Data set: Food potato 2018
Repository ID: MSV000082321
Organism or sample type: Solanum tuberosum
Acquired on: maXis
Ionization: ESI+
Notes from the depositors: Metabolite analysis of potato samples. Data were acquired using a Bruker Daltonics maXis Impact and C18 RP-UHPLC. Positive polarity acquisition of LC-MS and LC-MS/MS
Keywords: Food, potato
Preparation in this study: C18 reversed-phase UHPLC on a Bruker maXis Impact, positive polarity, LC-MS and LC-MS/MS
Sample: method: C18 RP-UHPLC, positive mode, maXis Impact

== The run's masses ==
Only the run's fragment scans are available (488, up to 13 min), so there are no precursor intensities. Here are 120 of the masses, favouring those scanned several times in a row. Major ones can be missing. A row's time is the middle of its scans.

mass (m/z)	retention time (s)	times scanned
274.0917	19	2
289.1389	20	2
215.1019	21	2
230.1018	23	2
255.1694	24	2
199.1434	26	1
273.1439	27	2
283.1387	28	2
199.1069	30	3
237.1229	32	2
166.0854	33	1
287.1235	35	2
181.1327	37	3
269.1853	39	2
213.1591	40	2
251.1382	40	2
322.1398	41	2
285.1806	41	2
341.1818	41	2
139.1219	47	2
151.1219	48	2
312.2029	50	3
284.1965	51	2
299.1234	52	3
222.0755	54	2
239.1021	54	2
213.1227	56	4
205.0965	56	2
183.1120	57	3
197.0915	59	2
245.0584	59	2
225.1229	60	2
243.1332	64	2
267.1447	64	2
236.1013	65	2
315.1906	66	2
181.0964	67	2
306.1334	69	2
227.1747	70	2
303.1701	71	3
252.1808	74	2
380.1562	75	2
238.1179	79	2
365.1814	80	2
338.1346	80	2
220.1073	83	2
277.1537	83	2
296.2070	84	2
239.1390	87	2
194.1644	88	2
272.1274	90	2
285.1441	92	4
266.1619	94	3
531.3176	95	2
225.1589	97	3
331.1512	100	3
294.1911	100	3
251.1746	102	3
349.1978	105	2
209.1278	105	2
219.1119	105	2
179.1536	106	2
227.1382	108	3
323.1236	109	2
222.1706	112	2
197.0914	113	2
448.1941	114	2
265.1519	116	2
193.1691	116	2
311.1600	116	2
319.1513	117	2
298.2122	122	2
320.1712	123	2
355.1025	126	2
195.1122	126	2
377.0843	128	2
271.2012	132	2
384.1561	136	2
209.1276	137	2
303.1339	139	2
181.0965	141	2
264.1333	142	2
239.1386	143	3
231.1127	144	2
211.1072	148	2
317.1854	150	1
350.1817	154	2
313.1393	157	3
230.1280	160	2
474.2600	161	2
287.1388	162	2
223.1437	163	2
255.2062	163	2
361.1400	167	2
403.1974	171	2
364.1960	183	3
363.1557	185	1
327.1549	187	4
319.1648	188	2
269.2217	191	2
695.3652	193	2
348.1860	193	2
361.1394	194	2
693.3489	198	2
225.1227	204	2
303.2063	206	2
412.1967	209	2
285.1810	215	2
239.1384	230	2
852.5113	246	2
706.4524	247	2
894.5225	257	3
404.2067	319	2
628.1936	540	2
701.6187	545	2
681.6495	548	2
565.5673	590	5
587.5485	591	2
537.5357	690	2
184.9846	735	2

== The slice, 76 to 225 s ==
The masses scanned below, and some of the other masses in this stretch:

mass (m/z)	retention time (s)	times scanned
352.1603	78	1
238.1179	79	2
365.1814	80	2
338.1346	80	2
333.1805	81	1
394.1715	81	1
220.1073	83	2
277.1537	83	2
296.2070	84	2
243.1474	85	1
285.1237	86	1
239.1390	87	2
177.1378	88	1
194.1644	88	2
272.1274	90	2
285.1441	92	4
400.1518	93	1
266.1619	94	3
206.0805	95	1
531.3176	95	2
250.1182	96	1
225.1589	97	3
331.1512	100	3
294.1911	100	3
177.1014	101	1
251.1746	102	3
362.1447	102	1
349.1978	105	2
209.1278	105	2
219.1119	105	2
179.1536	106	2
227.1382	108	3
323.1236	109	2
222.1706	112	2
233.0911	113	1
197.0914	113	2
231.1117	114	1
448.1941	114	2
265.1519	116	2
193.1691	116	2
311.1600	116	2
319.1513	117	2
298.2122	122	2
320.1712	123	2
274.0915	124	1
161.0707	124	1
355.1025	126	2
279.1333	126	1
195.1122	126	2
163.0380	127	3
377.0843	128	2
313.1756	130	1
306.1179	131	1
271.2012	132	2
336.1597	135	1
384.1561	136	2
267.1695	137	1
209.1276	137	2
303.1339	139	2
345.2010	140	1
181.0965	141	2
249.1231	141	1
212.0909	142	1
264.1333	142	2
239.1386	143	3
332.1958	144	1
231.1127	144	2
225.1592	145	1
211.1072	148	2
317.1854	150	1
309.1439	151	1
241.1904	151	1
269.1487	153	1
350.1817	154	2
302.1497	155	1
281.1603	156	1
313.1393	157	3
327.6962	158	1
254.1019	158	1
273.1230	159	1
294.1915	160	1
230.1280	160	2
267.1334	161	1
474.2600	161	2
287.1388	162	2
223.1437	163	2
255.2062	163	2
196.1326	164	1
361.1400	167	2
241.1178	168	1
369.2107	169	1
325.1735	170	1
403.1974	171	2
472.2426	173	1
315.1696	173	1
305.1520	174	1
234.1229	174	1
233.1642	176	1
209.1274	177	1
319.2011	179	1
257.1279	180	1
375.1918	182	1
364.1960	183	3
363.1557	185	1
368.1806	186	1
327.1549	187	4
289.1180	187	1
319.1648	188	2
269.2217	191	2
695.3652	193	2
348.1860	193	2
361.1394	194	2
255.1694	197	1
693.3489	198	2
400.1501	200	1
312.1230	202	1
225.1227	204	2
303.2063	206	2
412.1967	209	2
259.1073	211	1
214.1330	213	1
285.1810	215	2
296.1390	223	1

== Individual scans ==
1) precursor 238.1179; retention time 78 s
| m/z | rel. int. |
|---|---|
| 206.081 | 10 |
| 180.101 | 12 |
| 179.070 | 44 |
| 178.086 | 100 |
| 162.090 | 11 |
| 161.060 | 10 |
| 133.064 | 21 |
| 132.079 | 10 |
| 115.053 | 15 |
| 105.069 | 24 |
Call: Formula candidates: C11H16N3O3+, score 0.54. Top candidate: [M+H]+ of C11H15N3O3. Under C11H16N3O3+: assigned ions: 180.101 C10H14NO2+, 179.070 C10H11O3+, 178.086 C10H12NO2+, 162.090 C10H12NO+, 161.060 C10H9O2+, 133.064 C9H9O+, 132.079 C9H10N+, 115.053 C9H7+, 105.069 C8H9+.

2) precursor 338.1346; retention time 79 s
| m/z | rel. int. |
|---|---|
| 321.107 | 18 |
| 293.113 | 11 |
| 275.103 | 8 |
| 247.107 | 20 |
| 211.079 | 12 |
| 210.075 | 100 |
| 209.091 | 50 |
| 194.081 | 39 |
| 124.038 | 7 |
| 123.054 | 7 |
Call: Composition C15H20N3O6+; not identified further. Confidence 0.97.
Peak formulas, by exact mass:
- 321.107 C15H17N2O6+ loss of NH3
- 293.113 C14H17N2O5+ loss of CH3NO
- 275.103 C14H15N2O4+ loss of CH5NO2
- 247.107 C13H15N2O3+ loss of C2H5NO3
- 210.075 C10H12NO4+ loss of C5H8N2O2
- 209.091 C10H13N2O3+ loss of C5H7NO3
- 194.081 C10H12NO3+ loss of C5H8N2O3
- 124.038 C6H6NO2+
- 123.054 C6H7N2O+

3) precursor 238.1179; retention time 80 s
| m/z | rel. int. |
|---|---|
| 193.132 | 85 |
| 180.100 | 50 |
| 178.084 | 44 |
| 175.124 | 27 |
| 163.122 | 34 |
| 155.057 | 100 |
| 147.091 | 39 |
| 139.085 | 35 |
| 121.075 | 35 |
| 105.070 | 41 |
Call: Composition C11H16N3O3+; not identified further. Another ion of the same compound would help confirm this. Confidence 0.92.
Peak formulas, by exact mass:
- 180.100 C10H14NO2+ loss of CH2N2O
- 178.084 C10H12NO2+ loss of CH4N2O
- 163.122 C10H15N2+ loss of CHNO3
- 139.085 C7H11N2O+ loss of C4H5NO2
- 121.075 C7H9N2+ loss of C4H7NO3
- 105.070 C8H9+ loss of C3H7N3O3

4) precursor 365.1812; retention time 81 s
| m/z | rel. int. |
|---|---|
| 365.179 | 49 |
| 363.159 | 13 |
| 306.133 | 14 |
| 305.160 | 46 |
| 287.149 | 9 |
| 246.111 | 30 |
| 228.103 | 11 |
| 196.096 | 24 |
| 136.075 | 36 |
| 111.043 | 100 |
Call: Best ion formula, uncertain: C17H25N4O5+. Confidence 0.56.
Peak formulas, by exact mass:
- 365.179 precursor
- 306.133 C16H20NO5+ loss of CH5N3
- 305.160 C15H21N4O3+ loss of C2H4O2
- 287.149 C15H19N4O2+ loss of C2H6O3
- 246.111 C14H16NO3+ loss of C3H9N3O2
- 196.096 C10H14NO3+ loss of C7H11N3O2
- 136.075 C8H10NO+
- 111.043 C6H7O2+

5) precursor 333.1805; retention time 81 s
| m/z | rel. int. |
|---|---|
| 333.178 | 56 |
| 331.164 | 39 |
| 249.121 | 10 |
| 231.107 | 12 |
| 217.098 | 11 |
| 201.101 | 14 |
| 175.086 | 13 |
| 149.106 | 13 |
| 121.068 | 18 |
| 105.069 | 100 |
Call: Best ion formula, uncertain: C18H25N2O4+. This scan alone may not settle the call. Confidence 0.67.
Peak formulas, by exact mass:
- 333.178 precursor
- 249.121 C13H17N2O3+ loss of C5H8O
- 201.101 C12H13N2O+ loss of C6H12O3
- 175.086 C10H11N2O+ loss of C8H14O3
- 149.106 C9H13N2+ loss of C9H12O4
- 105.069 C8H9+

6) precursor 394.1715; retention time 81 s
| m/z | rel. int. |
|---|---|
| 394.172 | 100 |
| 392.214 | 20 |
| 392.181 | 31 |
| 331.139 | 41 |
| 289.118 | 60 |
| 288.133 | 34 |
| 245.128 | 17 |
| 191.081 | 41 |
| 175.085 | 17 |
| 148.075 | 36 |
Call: Best ion formula, uncertain: C17H24N5O6+. Confidence 0.59.
Peak formulas, by exact mass:
- 394.172 precursor
- 331.139 C16H19N4O4+ loss of CH5NO2
- 289.118 C15H17N2O4+ loss of C2H7N3O2
- 288.133 C15H18N3O3+ loss of C2H6N2O3
- 245.128 C14H17N2O2+ loss of C3H7N3O4
- 191.081 C10H11N2O2+
- 175.085 C10H11N2O+
- 148.075 C9H10NO+

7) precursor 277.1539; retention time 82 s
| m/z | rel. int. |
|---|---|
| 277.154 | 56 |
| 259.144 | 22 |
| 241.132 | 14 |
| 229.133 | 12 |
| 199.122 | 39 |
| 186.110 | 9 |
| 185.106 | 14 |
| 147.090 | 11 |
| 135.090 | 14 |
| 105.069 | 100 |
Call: Composition C15H21N2O3+; not identified further. Confidence 0.96.
Peak formulas, by exact mass:
- 277.154 precursor
- 259.144 C15H19N2O2+ loss of H2O
- 241.132 C15H17N2O+ loss of 2 H2O
- 229.133 C14H17N2O+ loss of CH4O2
- 199.122 C13H15N2+ loss of C2H6O3
- 186.110 C9H16NO3+ loss of C6H5N
- 185.106 C12H13N2+ loss of C3H8O3
- 105.069 C8H9+ loss of C7H12N2O3

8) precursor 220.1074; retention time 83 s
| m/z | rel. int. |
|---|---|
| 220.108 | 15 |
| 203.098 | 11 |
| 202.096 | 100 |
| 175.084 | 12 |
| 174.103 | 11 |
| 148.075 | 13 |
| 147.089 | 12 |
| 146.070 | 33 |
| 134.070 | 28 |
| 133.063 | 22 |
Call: Ion C11H14N3O2+, likely [M+H]+ of C11H13N3O2; structure open. Confidence 0.98.
Peak formulas, by exact mass:
- 220.108 precursor
- 202.096 C11H12N3O+ loss of H2O
- 175.084 C10H11N2O+ loss of CH3NO
- 174.103 C10H12N3+ loss of CH2O2
- 148.075 C9H10NO+ loss of C2H4N2O
- 146.070 C8H8N3+ loss of C3H6O2
- 134.070 C7H8N3+ loss of C4H6O2

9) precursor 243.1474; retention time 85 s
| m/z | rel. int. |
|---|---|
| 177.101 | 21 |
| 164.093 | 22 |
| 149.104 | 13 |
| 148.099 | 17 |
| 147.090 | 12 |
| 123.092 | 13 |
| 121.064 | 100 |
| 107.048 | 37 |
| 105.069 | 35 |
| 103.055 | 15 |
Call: Best ion formula, uncertain: C15H19N2O+. Confidence 0.51.
Peak formulas, by exact mass:
- 177.101 C10H13N2O+ loss of C5H6
- 123.092 C7H11N2+ loss of C8H8O
- 121.064 C8H9O+ loss of C7H10N2
- 107.048 C7H7O+ loss of C8H12N2
- 105.069 C8H9+ loss of C7H10N2O
- 103.055 C8H7+ loss of C7H12N2O

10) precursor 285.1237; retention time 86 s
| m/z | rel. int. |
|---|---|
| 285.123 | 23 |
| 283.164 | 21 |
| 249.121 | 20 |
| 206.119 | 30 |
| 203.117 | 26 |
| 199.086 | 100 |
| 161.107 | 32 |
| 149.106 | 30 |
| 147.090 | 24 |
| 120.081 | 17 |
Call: Small ions: 120.081 C8H10N+. Possible markers: 120.081 (phenylalanine immonium). Formula candidates: C16H17N2O3+, score 0.47.

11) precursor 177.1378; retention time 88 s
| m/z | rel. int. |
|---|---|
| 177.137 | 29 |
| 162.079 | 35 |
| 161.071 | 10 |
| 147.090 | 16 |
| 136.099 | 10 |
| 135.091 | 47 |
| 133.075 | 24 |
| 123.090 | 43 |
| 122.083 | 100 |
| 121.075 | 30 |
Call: Ion C11H17N2+, likely [M+H]+ of C11H16N2; structure open. Confidence 0.81.
Peak formulas, by exact mass:
- 177.137 precursor
- 133.075 C8H9N2+ loss of C3H8
- 123.090 C7H11N2+ loss of C4H6
- 121.075 C7H9N2+ loss of C4H8

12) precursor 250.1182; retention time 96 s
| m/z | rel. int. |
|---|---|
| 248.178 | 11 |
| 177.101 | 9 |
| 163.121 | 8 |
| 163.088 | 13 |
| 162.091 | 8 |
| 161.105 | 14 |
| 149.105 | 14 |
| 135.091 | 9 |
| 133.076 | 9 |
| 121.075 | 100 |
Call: Best ion formula, uncertain: C12H16N3O3+. Confidence 0.60.
Peak formulas, by exact mass:
- 177.101 C10H13N2O+ loss of C2H3NO2
- 163.121 C10H15N2+ loss of C2HNO3
- 162.091 C10H12NO+ loss of C2H4N2O2
- 161.105 C10H13N2+ loss of C2H3NO3
- 149.105 C9H13N2+ loss of C3H3NO3
- 133.076 C8H9N2+ loss of C4H7NO3
- 121.075 C7H9N2+ loss of C5H7NO3

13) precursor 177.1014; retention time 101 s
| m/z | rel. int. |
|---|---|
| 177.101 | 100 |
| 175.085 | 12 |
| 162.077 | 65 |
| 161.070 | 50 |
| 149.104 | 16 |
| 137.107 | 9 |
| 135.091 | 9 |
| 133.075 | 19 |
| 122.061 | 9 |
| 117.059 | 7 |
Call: Composition C10H13N2O+; not identified further. Confidence 0.99.
Peak formulas, by exact mass:
- 177.101 precursor
- 161.070 C9H9N2O+ loss of CH4
- 133.075 C8H9N2+ loss of C2H4O
- 122.061 C7H8NO+ loss of C3H5N

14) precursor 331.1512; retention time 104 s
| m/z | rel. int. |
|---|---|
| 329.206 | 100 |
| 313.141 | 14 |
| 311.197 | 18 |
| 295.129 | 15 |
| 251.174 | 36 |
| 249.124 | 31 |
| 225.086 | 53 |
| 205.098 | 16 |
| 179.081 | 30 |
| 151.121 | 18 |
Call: Neutral losses: H2O to 313.141, 2 H2O to 295.129.

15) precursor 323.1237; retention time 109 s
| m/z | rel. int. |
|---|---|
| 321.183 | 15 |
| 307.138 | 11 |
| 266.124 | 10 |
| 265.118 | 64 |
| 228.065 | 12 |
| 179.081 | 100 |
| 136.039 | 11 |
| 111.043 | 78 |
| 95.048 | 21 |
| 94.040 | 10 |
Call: Best ion formula, uncertain: C15H19N2O6+. Confidence 0.60.
Peak formulas, by exact mass:
- 265.118 C13H17N2O4+ loss of C2H2O2
- 228.065 C13H10NO3+
- 179.081 C9H11N2O2+ loss of C6H8O4
- 136.039 C7H6NO2+ loss of C8H13NO4
- 111.043 C6H7O2+
- 95.048 C6H7O+

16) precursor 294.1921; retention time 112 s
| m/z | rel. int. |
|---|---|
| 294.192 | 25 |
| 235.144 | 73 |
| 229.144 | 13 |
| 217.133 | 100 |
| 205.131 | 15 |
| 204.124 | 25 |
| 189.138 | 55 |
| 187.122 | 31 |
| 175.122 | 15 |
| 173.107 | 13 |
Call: Ion C14H24N5O2+, likely [M+H]+ of C14H23N5O2; structure open. This scan alone may not settle the call. Confidence 0.81.
Peak formulas, by exact mass:
- 294.192 precursor
- 235.144 C13H19N2O2+ loss of CH5N3
- 229.144 C13H17N4+
- 217.133 C13H17N2O+ loss of CH7N3O
- 205.131 C12H17N2O+ loss of C2H7N3O
- 189.138 C12H17N2+ loss of C2H7N3O2
- 187.122 C12H15N2+ loss of C2H9N3O2
- 175.122 C11H15N2+ loss of C3H9N3O2
- 173.107 C11H13N2+ loss of C3H11N3O2

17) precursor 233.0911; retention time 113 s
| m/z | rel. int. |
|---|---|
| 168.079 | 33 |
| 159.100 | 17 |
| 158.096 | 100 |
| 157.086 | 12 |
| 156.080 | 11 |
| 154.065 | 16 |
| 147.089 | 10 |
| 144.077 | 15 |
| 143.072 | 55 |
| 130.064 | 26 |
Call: Best ion formula, uncertain: C12H13N2O3+. Confidence 0.63.
Peak formulas, by exact mass:
- 158.096 C11H12N+ loss of CHNO3
- 156.080 C11H10N+ loss of CH3NO3
- 154.065 C11H8N+ loss of CH5NO3
- 130.064 C9H8N+ loss of C3H5NO3

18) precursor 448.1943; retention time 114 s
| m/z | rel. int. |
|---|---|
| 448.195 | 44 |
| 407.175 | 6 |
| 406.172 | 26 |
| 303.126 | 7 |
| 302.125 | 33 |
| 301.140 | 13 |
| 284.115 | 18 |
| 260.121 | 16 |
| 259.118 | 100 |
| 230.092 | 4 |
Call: [M+H]+ of C19H25N7O6; best candidate, uncertain: NC1=NC2NCC(CNc3ccc(C(=O)NC(CCC(=O)O)C(=O)O)cc3)NC2C(=O)N1. Confidence 0.57.
Candidates for C19H25N7O6 [M+H]+, with the chance of each:
- NC1=NC2NCC(CNc3ccc(C(=O)NC(CCC(=O)O)C(=O)O)cc3)NC2C(=O)N1 (0.57)
- none of these (0.43)
Peak formulas, by exact mass:
- 448.195 precursor
- 406.172 C18H24N5O6+ loss of CH2N2
- 302.125 C14H16N5O3+ loss of C5H10N2O3
- 284.115 C14H14N5O2+ loss of C5H12N2O4

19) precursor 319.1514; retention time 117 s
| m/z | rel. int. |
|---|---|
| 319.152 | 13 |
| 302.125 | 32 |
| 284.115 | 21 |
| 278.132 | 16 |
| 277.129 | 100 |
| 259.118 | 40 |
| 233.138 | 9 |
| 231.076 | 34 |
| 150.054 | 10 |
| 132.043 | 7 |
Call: Best ion formula, uncertain: C14H19N6O3+. This scan alone may not settle the call. Confidence 0.72.
Peak formulas, by exact mass:
- 319.152 precursor
- 302.125 C14H16N5O3+ loss of NH3
- 284.115 C14H14N5O2+ loss of H2O + NH3
- 277.129 C13H17N4O3+ loss of CH2N2
- 259.118 C13H15N4O2+ loss of CH4N2O
- 233.138 C12H17N4O+ loss of C2H2N2O2
- 231.076 C12H11N2O3+ loss of C2H8N4
- 150.054 C8H8NO2+ loss of C6H11N5O
- 132.043 C8H6NO+ loss of C6H13N5O2

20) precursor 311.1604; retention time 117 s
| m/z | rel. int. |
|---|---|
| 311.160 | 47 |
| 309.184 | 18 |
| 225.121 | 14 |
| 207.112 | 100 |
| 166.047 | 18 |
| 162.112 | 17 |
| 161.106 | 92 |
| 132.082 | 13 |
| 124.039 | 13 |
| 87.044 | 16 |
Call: Small ions: 87.044 C4H7O2+.

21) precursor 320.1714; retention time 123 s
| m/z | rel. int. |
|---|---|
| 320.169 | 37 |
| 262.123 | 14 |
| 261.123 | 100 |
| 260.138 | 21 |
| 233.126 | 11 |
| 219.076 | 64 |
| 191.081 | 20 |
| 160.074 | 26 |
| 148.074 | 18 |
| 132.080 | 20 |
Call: Likely calcium adduct ion: CaC14H29N2O2Na+. Confidence 0.53.

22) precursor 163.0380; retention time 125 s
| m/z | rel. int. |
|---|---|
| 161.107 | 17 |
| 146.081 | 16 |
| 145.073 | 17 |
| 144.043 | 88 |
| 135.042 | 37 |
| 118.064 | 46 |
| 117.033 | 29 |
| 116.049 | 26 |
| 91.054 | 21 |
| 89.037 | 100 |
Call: Composition C9H7O3+; not identified further. Much of the strong signal is not assigned to this ion.

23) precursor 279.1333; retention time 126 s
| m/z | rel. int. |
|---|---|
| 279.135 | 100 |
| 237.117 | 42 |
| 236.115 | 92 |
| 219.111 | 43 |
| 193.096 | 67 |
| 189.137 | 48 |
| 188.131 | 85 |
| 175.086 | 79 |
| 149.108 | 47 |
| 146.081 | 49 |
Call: Neutral losses: C2H4O2 to 219.111. Formula candidates: C14H19N2O4+, score 0.76. Top candidate: [M+H]+ of C14H18N2O4. Under C14H19N2O4+: fragment formulas: 219.111 C12H15N2O2+, 193.096 C10H13N2O2+, 189.137 C12H17N2+, 175.086 C10H11N2O+, 149.108 C9H13N2+, 146.081 C6H12NO3+.

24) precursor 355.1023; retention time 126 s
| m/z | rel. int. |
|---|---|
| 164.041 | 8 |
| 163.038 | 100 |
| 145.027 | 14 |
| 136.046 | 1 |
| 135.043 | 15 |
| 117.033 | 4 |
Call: Chlorogenic Acid, C16H18O9, [M+H]+, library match (level 2). SMILES O=C(C=Cc1ccc(O)c(O)c1)OC1CC(O)(C(=O)O)CC(O)C1O The spectrum does not separate it from Cryptochlorogenic acid (O=C(C=Cc1ccc(O)c(O)c1)OC1C(O)CC(O)(C(=O)O)CC1O).
Peak formulas, by exact mass:
- 163.038 C9H7O3+ loss of C7H12O6
- 145.027 C9H5O2+
- 135.043 C8H7O2+
- 117.033 C8H5O+

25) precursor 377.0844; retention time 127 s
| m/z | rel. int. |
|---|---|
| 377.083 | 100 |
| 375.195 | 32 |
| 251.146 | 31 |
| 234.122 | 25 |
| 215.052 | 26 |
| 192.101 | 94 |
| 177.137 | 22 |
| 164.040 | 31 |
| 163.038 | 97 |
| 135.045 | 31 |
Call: Appears at about the same time as scan 24, and the two masses fit one molecule, C16H18O9, as [M+H]+ there and [M+Na]+ here. The ion is then C16H18NaO9+.

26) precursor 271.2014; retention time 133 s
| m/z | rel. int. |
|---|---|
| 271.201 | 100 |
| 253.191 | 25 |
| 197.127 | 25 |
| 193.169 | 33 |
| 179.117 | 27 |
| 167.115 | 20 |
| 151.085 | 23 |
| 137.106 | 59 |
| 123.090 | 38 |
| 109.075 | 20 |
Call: Ion C14H27N2O3+, likely [M+H]+ of C14H26N2O3; structure open. Confidence 0.83.
Peak formulas, by exact mass:
- 271.201 precursor
- 253.191 C14H25N2O2+ loss of H2O
- 197.127 C10H17N2O2+ loss of C4H10O
- 193.169 C12H21N2+ loss of C2H6O3
- 167.115 C9H15N2O+ loss of C5H12O2
- 137.106 C8H13N2+ loss of C6H14O3
- 123.090 C7H11N2+ loss of C7H16O3
- 109.075 C6H9N2+ loss of C8H18O3

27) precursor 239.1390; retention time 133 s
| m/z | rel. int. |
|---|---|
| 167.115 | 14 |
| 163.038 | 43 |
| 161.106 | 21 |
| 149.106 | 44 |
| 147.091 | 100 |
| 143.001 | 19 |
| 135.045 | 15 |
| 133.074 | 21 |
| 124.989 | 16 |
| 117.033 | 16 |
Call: Ion C12H19N2O3+, likely [M+H]+ of C12H18N2O3; structure open. Confidence 0.81.
Peak formulas, by exact mass:
- 161.106 C10H13N2+ loss of C2H6O3
- 149.106 C9H13N2+ loss of C3H6O3
- 133.074 C8H9N2+ loss of C4H10O3
- 117.033 C8H5O+

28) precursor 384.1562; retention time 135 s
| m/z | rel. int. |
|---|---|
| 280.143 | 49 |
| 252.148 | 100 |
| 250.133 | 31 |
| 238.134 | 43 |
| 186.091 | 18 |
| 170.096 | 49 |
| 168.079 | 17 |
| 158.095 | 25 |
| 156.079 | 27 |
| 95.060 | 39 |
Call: Likely calcium adduct ion: CaC16H28N2O6+. Confidence 0.57.

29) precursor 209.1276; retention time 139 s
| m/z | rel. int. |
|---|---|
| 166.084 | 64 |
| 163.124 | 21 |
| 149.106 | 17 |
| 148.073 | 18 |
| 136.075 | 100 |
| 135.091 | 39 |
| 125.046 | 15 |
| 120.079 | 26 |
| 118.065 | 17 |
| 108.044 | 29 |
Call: Best ion formula, uncertain: C11H17N2O2+. Confidence 0.82.
Peak formulas, by exact mass:
- 166.084 C9H12NO2+ loss of C2H5N
- 149.106 C9H13N2+ loss of C2H4O2
- 136.075 C8H10NO+ loss of C3H7NO
- 120.079 C8H10N+ loss of C3H7NO2
- 118.065 C8H8N+ loss of C3H9NO2
- 108.044 C6H6NO+ loss of C5H11NO

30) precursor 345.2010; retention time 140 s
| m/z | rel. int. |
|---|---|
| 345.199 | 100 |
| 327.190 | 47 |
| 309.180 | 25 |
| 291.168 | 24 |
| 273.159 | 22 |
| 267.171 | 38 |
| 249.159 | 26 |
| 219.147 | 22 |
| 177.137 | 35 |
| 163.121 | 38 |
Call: Ion C16H29N2O6+, likely [M+H]+ of C16H28N2O6; structure open. Confidence 0.96.
Peak formulas, by exact mass:
- 345.199 precursor
- 327.190 C16H27N2O5+ loss of H2O
- 309.180 C16H25N2O4+ loss of 2 H2O
- 291.168 C16H23N2O3+ loss of 3 H2O
- 273.159 C16H21N2O2+
- 267.171 C14H23N2O3+ loss of C2H6O3
- 249.159 C14H21N2O2+
- 219.147 C13H19N2O+
- 177.137 C11H17N2+ loss of C5H12O6
- 163.121 C10H15N2+ loss of C6H14O6

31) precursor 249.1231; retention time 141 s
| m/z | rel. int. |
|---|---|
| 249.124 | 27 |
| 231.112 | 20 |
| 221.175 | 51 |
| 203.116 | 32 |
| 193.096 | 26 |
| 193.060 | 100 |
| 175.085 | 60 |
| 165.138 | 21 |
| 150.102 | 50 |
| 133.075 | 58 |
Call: Ion C13H17N2O3+, likely [M+H]+ of C13H16N2O3; structure open. Confidence 0.78.
Peak formulas, by exact mass:
- 249.124 precursor
- 231.112 C13H15N2O2+ loss of H2O
- 203.116 C12H15N2O+ loss of CH2O2
- 193.096 C10H13N2O2+ loss of C3H4O
- 193.060 C9H9N2O3+ loss of C4H8
- 175.085 C10H11N2O+ loss of C3H6O2
- 165.138 C10H17N2+ loss of C3O3
- 133.075 C8H9N2+ loss of C5H8O3

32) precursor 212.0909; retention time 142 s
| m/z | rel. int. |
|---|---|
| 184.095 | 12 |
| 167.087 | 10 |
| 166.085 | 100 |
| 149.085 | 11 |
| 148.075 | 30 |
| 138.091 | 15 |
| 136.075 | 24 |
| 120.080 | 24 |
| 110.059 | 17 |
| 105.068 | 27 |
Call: Composition C10H14NO4+; not identified further. Confidence 0.98.
Peak formulas, by exact mass:
- 184.095 C9H14NO3+ loss of CO
- 166.085 C9H12NO2+ loss of CH2O2
- 148.075 C9H10NO+ loss of CH2O2 + H2O
- 138.091 C8H12NO+ loss of C2H2O3
- 136.075 C8H10NO+ loss of C2H4O3
- 120.080 C8H10N+ loss of C2H4O4
- 110.059 C6H8NO+ loss of C4H6O3
- 105.068 C8H9+ loss of C2H5NO4

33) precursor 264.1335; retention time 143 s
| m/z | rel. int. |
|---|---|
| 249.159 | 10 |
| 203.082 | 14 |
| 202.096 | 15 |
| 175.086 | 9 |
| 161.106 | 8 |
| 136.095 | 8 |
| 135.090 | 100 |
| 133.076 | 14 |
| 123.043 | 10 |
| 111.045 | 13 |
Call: Formula candidates: C13H18N3O3+, score 0.31.

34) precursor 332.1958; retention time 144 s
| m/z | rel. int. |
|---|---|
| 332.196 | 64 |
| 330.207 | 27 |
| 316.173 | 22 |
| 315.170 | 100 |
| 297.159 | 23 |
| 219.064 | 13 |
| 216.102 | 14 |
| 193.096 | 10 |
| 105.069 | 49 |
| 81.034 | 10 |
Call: Composition C18H26N3O3+; not identified further. Confidence 0.94.
Peak formulas, by exact mass:
- 332.196 precursor
- 315.170 C18H23N2O3+ loss of NH3
- 297.159 C18H21N2O2+ loss of H2O + NH3
- 216.102 C13H14NO2+ loss of C5H12N2O
- 193.096 C10H13N2O2+ loss of C8H13NO
- 105.069 C8H9+
- 81.034 C5H5O+

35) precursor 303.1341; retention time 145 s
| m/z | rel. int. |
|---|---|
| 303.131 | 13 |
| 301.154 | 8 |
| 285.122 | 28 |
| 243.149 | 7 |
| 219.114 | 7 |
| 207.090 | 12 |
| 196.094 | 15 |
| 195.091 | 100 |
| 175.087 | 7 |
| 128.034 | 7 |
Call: [M+H]+ of C16H18N2O4; best candidate, uncertain: Aspergillspin B, OCC(O)C(O)CC(O)c1nccc2c1[nH]c1ccccc12. Confidence 0.57. Class: Harmala alkaloids.
Candidates for C16H18N2O4 [M+H]+, with the chance of each:
- Aspergillspin B, OCC(O)C(O)CC(O)c1nccc2c1[nH]c1ccccc12 (0.57)
- none of these (0.43)
Peak formulas, by exact mass:
- 303.131 precursor
- 285.122 C16H17N2O3+ loss of H2O
- 219.114 C12H15N2O2+ loss of C4H4O2
- 207.090 C14H11N2+
- 195.091 C13H11N2+ loss of C3H8O4
- 175.087 C10H11N2O+ loss of C6H8O3
- 128.034 C5H6NO3+ loss of C11H13NO

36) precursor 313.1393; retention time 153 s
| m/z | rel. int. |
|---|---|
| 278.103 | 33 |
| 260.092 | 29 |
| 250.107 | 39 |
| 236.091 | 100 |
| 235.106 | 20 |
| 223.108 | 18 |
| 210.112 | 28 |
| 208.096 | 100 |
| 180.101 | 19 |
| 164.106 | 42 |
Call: Ion C14H21N2O6+, likely [M+H]+ of C14H20N2O6; structure open. Confidence 0.75.
Peak formulas, by exact mass:
- 278.103 C14H16NO5+ loss of H2O + NH3
- 260.092 C14H14NO4+ loss of 2 H2O + NH3
- 250.107 C13H16NO4+ loss of CH5NO2
- 236.091 C12H14NO4+ loss of C2H7NO2
- 235.106 C12H15N2O3+ loss of C2H6O3
- 223.108 C11H15N2O3+ loss of C3H6O3
- 210.112 C11H16NO3+ loss of C3H5NO3
- 208.096 C11H14NO3+ loss of C3H7NO3
- 180.101 C10H14NO2+ loss of C4H7NO4
- 164.106 C10H14NO+ loss of C4H7NO5

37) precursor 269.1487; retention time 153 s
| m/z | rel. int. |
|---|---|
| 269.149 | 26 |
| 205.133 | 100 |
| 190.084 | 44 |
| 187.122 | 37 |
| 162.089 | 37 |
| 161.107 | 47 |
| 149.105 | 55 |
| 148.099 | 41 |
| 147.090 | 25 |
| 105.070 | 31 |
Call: Ion C13H21N2O4+, likely [M+H]+ of C13H20N2O4; structure open. Confidence 0.92.
Peak formulas, by exact mass:
- 269.149 precursor
- 205.133 C12H17N2O+ loss of CH2O2 + H2O
- 190.084 C11H12NO2+
- 187.122 C12H15N2+
- 162.089 C10H12NO+ loss of C3H9NO3
- 161.107 C10H13N2+ loss of C3H8O4
- 149.105 C9H13N2+ loss of C4H8O4
- 105.070 C8H9+ loss of C5H12N2O4

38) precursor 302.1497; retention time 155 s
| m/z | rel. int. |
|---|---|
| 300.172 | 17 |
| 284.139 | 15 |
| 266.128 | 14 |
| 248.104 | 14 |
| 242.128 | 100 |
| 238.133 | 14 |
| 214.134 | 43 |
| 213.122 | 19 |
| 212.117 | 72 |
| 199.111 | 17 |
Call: Ion C16H20N3O3+, likely [M+H]+ of C16H19N3O3; structure open. Confidence 0.86.
Peak formulas, by exact mass:
- 284.139 C16H18N3O2+ loss of H2O
- 266.128 C16H16N3O+ loss of 2 H2O
- 242.128 C14H16N3O+ loss of C2H4O2
- 238.133 C15H16N3+ loss of CH2O2 + H2O
- 212.117 C13H14N3+ loss of C3H6O3
- 199.111 C14H15O+ loss of C2H5N3O2

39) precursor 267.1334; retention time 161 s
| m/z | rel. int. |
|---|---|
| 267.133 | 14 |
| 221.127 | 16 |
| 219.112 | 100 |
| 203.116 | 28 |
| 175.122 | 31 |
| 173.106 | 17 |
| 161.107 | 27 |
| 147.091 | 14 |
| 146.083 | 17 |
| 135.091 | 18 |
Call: Ion C13H19N2O4+, likely [M+H]+ of C13H18N2O4; structure open. Confidence 0.82. Class: Diazines.
Peak formulas, by exact mass:
- 267.133 precursor
- 221.127 C12H17N2O2+ loss of CH2O2
- 219.112 C12H15N2O2+ loss of CH4O2
- 203.116 C12H15N2O+ loss of CH2O2 + H2O
- 175.122 C11H15N2+ loss of C2H4O4
- 173.106 C11H13N2+ loss of C2H6O4
- 161.107 C10H13N2+ loss of C3H6O4

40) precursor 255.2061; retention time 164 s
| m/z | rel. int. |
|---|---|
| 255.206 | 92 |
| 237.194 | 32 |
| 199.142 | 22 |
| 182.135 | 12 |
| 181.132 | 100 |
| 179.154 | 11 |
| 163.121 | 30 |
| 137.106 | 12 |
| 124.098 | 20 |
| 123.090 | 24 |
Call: Composition C14H27N2O2+; not identified further. Confidence 0.93.
Peak formulas, by exact mass:
- 255.206 precursor
- 237.194 C14H25N2O+ loss of H2O
- 199.142 C10H19N2O2+ loss of C4H8
- 181.132 C10H17N2O+ loss of C4H10O
- 179.154 C11H19N2+ loss of C3H8O2
- 137.106 C8H13N2+ loss of C6H14O2
- 123.090 C7H11N2+ loss of C7H16O2

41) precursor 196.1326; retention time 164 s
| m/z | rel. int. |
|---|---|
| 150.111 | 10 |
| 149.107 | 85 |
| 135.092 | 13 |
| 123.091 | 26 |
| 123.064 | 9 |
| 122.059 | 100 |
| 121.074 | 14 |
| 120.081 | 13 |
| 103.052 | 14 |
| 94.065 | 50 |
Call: Composition C11H18NO2+; not identified further. Confidence 0.97.
Peak formulas, by exact mass:
- 122.059 C7H8NO+ loss of C4H10O
- 120.081 C8H10N+ loss of C3H8O2
- 94.065 C6H8N+ loss of C5H10O2

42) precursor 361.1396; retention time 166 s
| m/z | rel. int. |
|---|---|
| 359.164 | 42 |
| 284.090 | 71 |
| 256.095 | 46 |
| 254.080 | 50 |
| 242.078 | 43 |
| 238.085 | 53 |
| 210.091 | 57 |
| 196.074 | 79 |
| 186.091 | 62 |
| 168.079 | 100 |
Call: Ion C18H21N2O6+, likely [M+H]+ of C18H20N2O6; structure open. Confidence 0.91.
Peak formulas, by exact mass:
- 284.090 C16H14NO4+ loss of C2H7NO2
- 256.095 C15H14NO3+ loss of C3H7NO3
- 254.080 C15H12NO3+ loss of C3H9NO3
- 242.078 C14H12NO3+ loss of C4H9NO3
- 238.085 C15H12NO2+ loss of C3H9NO4
- 210.091 C14H12NO+ loss of C4H9NO5
- 196.074 C13H10NO+ loss of C5H11NO5
- 186.091 C12H12NO+ loss of C6H9NO5
- 168.079 C12H10N+ loss of C6H11NO6

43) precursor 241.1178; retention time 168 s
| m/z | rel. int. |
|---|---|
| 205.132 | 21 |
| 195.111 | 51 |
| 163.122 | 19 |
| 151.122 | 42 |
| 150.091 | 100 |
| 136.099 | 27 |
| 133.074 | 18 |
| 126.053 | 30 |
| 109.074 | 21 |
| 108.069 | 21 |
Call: Composition C11H17N2O4+; not identified further. Confidence 0.99.
Peak formulas, by exact mass:
- 195.111 C10H15N2O2+ loss of CH2O2
- 163.122 C10H15N2+ loss of CH2O4
- 151.122 C9H15N2+ loss of C2H2O4
- 150.091 C9H12NO+ loss of C2H5NO3
- 133.074 C8H9N2+ loss of C3H8O4
- 126.053 C6H8NO2+ loss of C5H9NO2
- 109.074 C6H9N2+ loss of C5H8O4

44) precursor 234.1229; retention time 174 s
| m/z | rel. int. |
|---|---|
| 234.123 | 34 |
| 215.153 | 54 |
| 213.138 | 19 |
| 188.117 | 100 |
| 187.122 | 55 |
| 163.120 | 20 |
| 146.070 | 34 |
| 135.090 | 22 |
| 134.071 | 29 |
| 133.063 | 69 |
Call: Best ion formula, uncertain: C12H16N3O2+. Confidence 0.71.
Candidates for C12H15N3O2 [M+H]+, with the chance of each:
- CC(C)C(Nc1nc2ccccc2[nH]1)C(=O)O (in silico) (0.10)
- none of these (0.90)
Peak formulas, by exact mass:
- 234.123 precursor
- 188.117 C11H14N3+ loss of CH2O2
- 146.070 C8H8N3+ loss of C4H8O2
- 134.071 C7H8N3+ loss of C5H8O2
- 133.063 C9H9O+ loss of C3H7N3O

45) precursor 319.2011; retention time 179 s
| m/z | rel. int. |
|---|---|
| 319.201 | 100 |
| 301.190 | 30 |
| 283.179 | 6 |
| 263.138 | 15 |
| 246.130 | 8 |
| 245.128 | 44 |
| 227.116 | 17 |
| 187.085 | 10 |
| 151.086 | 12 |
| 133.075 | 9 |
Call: Ion C18H27N2O3+, likely [M+H]+ of C18H26N2O3; structure open. Confidence 0.95.
Peak formulas, by exact mass:
- 319.201 precursor
- 301.190 C18H25N2O2+ loss of H2O
- 283.179 C18H23N2O+ loss of 2 H2O
- 263.138 C14H19N2O3+ loss of C4H8
- 245.128 C14H17N2O2+ loss of C4H10O
- 187.085 C11H11N2O+ loss of C7H16O2
- 151.086 C8H11N2O+ loss of C10H16O2
- 133.075 C8H9N2+ loss of C10H18O3

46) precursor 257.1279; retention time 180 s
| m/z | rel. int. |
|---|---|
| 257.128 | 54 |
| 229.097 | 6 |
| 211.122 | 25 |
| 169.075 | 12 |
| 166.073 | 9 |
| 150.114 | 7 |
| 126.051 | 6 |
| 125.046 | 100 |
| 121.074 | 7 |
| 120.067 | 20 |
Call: Composition C15H17N2O2+; not identified further. Confidence 0.95.
Peak formulas, by exact mass:
- 257.128 precursor
- 229.097 C13H13N2O2+ loss of C2H4
- 211.122 C14H15N2+ loss of CH2O2
- 169.075 C11H9N2+ loss of C4H8O2
- 121.074 C7H9N2+ loss of C8H8O2

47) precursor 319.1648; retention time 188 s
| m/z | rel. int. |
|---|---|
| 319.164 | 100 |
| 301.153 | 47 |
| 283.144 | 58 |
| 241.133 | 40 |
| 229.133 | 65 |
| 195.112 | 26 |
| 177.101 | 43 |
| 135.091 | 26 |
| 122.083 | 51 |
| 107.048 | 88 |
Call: Ion C17H23N2O4+, likely [M+H]+ of C17H22N2O4; structure open. Confidence 0.97.
Peak formulas, by exact mass:
- 319.164 precursor
- 301.153 C17H21N2O3+ loss of H2O
- 283.144 C17H19N2O2+ loss of 2 H2O
- 241.133 C15H17N2O+ loss of C2H6O3
- 229.133 C14H17N2O+ loss of C3H6O3
- 195.112 C10H15N2O2+ loss of C7H8O2
- 177.101 C10H13N2O+ loss of C7H10O3
- 107.048 C7H7O+

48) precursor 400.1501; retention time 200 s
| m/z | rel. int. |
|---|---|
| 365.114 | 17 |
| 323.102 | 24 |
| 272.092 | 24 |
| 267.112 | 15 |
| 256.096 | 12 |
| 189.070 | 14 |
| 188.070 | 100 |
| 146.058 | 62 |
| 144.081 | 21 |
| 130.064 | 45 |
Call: Ion C20H22N3O6+, likely [M+H]+ of C20H21N3O6; structure open. Confidence 0.92.
Peak formulas, by exact mass:
- 365.114 C20H17N2O5+ loss of H2O + NH3
- 323.102 C18H15N2O4+ loss of C2H7NO2
- 267.112 C16H15N2O2+ loss of C4H7NO4
- 256.096 C15H14NO3+ loss of C5H8N2O3
- 188.070 C11H10NO2+
- 146.058 C9H8NO+
- 144.081 C10H10N+
- 130.064 C9H8N+

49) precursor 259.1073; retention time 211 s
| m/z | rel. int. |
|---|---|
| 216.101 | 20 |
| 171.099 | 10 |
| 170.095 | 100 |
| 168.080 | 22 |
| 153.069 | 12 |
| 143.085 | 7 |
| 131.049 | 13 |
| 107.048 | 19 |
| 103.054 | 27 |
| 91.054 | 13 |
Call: Ion C14H15N2O3+, likely [M+H]+ of C14H14N2O3; structure open. Confidence 0.99.
Candidates for C14H14N2O3 [M+H]+, with the chance of each:
- NC(=O)c1cccn1C(Cc1ccccc1)C(=O)O (in silico) (0.09)
- NC(=O)c1ccn(C(Cc2ccccc2)C(=O)O)c1 (in silico) (0.08)
- none of these (0.83)
Peak formulas, by exact mass:
- 216.101 C13H14NO2+ loss of HNCO
- 170.095 C12H12N+ loss of C2H3NO3
- 168.080 C12H10N+ loss of C2H5NO3
- 153.069 C12H9+ loss of C2H6N2O3
- 143.085 C11H11+ loss of C3H4N2O3
- 131.049 C9H7O+ loss of C5H8N2O2
- 107.048 C7H7O+ loss of C7H8N2O2
- 103.054 C8H7+ loss of C6H8N2O3
- 91.054 C7H7+ loss of C7H8N2O3

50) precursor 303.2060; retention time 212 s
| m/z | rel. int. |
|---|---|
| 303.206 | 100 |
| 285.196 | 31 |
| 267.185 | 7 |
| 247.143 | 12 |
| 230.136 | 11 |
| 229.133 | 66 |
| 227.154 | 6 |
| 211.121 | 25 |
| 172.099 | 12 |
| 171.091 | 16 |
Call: Ion C18H27N2O2+, likely [M+H]+ of C18H26N2O2; structure open. Confidence 0.96.
Peak formulas, by exact mass:
- 303.206 precursor
- 285.196 C18H25N2O+ loss of H2O
- 267.185 C18H23N2+ loss of 2 H2O
- 247.143 C14H19N2O2+ loss of C4H8
- 229.133 C14H17N2O+ loss of C4H10O
- 227.154 C15H19N2+ loss of C3H8O2
- 171.091 C11H11N2+ loss of C7H16O2

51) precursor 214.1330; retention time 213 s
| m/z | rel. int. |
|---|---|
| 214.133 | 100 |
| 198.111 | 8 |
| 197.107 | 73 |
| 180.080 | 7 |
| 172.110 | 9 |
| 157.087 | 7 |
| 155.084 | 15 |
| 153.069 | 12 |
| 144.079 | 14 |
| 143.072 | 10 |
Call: Ion C13H16N3+, likely [M+H]+ of C13H15N3; structure open. Confidence 0.99.
Peak formulas, by exact mass:
- 214.133 precursor
- 197.107 C13H13N2+ loss of NH3
- 172.110 C12H14N+ loss of CH2N2
- 155.084 C12H11+ loss of CH5N3
- 153.069 C12H9+ loss of CH7N3
- 144.079 C10H10N+ loss of C3H6N2

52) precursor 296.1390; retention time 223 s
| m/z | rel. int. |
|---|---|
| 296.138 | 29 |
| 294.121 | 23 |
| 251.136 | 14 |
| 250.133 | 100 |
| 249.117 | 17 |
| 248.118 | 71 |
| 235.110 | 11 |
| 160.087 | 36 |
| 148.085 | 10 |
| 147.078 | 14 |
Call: Ion C17H18N3O2+, likely [M+H]+ of C17H17N3O2; structure open. Confidence 0.75.
Peak formulas, by exact mass:
- 296.138 precursor
- 250.133 C16H16N3+ loss of CH2O2
- 248.118 C16H14N3+ loss of CH4O2
- 160.087 C9H10N3+ loss of C8H8O2
- 148.085 C8H10N3+ loss of C9H8O2

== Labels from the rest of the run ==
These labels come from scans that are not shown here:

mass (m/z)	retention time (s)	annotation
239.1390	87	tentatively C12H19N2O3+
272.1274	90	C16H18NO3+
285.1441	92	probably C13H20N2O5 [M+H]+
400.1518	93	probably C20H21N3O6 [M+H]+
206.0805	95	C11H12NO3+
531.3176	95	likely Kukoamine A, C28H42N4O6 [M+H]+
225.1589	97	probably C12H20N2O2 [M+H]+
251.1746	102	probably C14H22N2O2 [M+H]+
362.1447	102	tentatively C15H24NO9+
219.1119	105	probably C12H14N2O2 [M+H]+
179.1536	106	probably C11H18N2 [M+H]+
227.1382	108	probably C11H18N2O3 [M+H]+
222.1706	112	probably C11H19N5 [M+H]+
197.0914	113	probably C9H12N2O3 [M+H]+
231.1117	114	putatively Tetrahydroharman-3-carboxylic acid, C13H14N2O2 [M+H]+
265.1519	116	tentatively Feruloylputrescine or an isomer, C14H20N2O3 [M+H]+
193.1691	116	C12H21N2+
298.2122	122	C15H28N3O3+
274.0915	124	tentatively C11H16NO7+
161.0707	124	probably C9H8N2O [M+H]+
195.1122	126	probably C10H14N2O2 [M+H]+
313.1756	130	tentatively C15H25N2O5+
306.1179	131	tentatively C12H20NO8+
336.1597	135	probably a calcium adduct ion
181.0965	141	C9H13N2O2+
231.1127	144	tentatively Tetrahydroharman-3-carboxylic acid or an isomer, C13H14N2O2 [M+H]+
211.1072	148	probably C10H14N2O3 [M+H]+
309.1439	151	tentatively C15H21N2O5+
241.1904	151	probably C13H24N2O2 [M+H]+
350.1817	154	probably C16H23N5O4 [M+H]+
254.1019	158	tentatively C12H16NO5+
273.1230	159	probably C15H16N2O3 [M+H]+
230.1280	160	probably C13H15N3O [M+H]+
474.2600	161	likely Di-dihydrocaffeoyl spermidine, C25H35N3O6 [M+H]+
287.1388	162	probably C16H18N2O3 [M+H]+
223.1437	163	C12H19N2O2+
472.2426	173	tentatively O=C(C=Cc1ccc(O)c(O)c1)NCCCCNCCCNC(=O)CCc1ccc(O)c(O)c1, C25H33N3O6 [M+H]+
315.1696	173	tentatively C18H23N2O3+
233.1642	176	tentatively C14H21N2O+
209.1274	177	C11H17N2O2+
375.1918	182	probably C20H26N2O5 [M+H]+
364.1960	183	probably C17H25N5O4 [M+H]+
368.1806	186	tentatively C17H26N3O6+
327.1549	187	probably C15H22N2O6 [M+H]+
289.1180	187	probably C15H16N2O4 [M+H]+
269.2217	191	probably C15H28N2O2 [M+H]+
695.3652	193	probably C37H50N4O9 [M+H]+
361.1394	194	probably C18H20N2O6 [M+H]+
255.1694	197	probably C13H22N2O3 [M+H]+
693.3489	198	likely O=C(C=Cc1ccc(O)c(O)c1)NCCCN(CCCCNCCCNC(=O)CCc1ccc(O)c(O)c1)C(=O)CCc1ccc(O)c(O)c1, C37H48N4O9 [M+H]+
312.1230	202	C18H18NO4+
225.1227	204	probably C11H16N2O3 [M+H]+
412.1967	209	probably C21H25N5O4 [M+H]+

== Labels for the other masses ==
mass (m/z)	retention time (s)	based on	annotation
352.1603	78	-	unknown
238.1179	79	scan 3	probably C11H16N3O3+
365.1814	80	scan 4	tentatively C17H25N4O5+
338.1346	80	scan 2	C15H20N3O6+
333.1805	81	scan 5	tentatively C18H25N2O4+
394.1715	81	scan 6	tentatively C17H24N5O6+
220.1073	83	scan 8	probably C11H13N3O2 [M+H]+
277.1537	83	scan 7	C15H21N2O3+
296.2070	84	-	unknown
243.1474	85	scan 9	tentatively C15H19N2O+
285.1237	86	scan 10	unknown
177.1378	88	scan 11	probably C11H16N2 [M+H]+
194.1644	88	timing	probably [M+NH4]+ of the molecule that gives 177.1378 (C11H16N2)
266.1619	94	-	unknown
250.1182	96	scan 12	tentatively C12H16N3O3+
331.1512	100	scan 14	unknown
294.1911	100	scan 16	probably C14H23N5O2 [M+H]+
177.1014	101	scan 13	C10H13N2O+
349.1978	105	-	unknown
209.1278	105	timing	probably [M+H-H2O]+ of the molecule that gives 227.1382 (C11H18N2O3)
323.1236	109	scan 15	tentatively C15H19N2O6+
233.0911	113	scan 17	tentatively C12H13N2O3+
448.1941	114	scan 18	tentatively NC1=NC2NCC(CNc3ccc(C(=O)NC(CCC(=O)O)C(=O)O)cc3)NC2C(=O)N1, C19H25N7O6 [M+H]+
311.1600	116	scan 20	unknown
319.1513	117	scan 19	tentatively C14H19N6O3+
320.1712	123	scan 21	probably a calcium adduct ion
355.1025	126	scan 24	putatively Chlorogenic Acid or an isomer, C16H18O9 [M+H]+
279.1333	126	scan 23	unknown
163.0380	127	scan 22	probably C9H7O3+ (the spectrum may be mixed)
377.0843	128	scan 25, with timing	probably [M+Na]+ of the molecule that gives 355.1025 (putatively Chlorogenic Acid or an isomer)
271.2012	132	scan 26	probably C14H26N2O3 [M+H]+
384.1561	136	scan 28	probably a calcium adduct ion
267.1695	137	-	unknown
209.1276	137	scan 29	tentatively C11H17N2O2+
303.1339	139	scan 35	tentatively Aspergillspin B, C16H18N2O4 [M+H]+
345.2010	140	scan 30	probably C16H28N2O6 [M+H]+
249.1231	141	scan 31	probably C13H16N2O3 [M+H]+
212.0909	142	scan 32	C10H14NO4+
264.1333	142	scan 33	unknown
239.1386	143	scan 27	probably C12H18N2O3 [M+H]+
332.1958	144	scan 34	C18H26N3O3+
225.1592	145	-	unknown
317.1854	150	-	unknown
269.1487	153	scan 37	probably C13H20N2O4 [M+H]+
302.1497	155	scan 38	probably C16H19N3O3 [M+H]+
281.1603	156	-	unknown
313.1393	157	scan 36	probably C14H20N2O6 [M+H]+
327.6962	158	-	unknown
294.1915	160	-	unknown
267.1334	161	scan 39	probably C13H18N2O4 [M+H]+
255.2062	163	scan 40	C14H27N2O2+
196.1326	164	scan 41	C11H18NO2+
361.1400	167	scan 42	probably C18H20N2O6 [M+H]+
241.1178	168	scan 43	C11H17N2O4+
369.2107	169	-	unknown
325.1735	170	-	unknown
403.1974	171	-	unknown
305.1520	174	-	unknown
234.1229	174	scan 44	tentatively C12H16N3O2+
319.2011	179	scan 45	probably C18H26N2O3 [M+H]+
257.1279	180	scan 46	C15H17N2O2+
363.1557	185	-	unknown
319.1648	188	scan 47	probably C17H22N2O4 [M+H]+
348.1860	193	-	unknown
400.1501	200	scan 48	probably C20H21N3O6 [M+H]+
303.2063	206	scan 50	probably C18H26N2O2 [M+H]+
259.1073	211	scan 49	probably C14H14N2O3 [M+H]+
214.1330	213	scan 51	probably C13H15N3 [M+H]+
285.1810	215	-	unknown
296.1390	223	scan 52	probably C17H17N3O2 [M+H]+

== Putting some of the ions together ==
- At 88 s, 2 masses probably come from one molecule, C11H16N2: 177.1378 [M+H]+ and 194.1644 [M+NH4]+.
- At 108 s, 2 masses probably come from one molecule, C11H18N2O3: 227.1382 [M+H]+ and 209.1278 [M+H-H2O]+.
- At 126 s, 2 masses probably come from one molecule, putatively Chlorogenic Acid or an isomer (C16H18O9): 355.1025 [M+H]+ and 377.0843 [M+Na]+.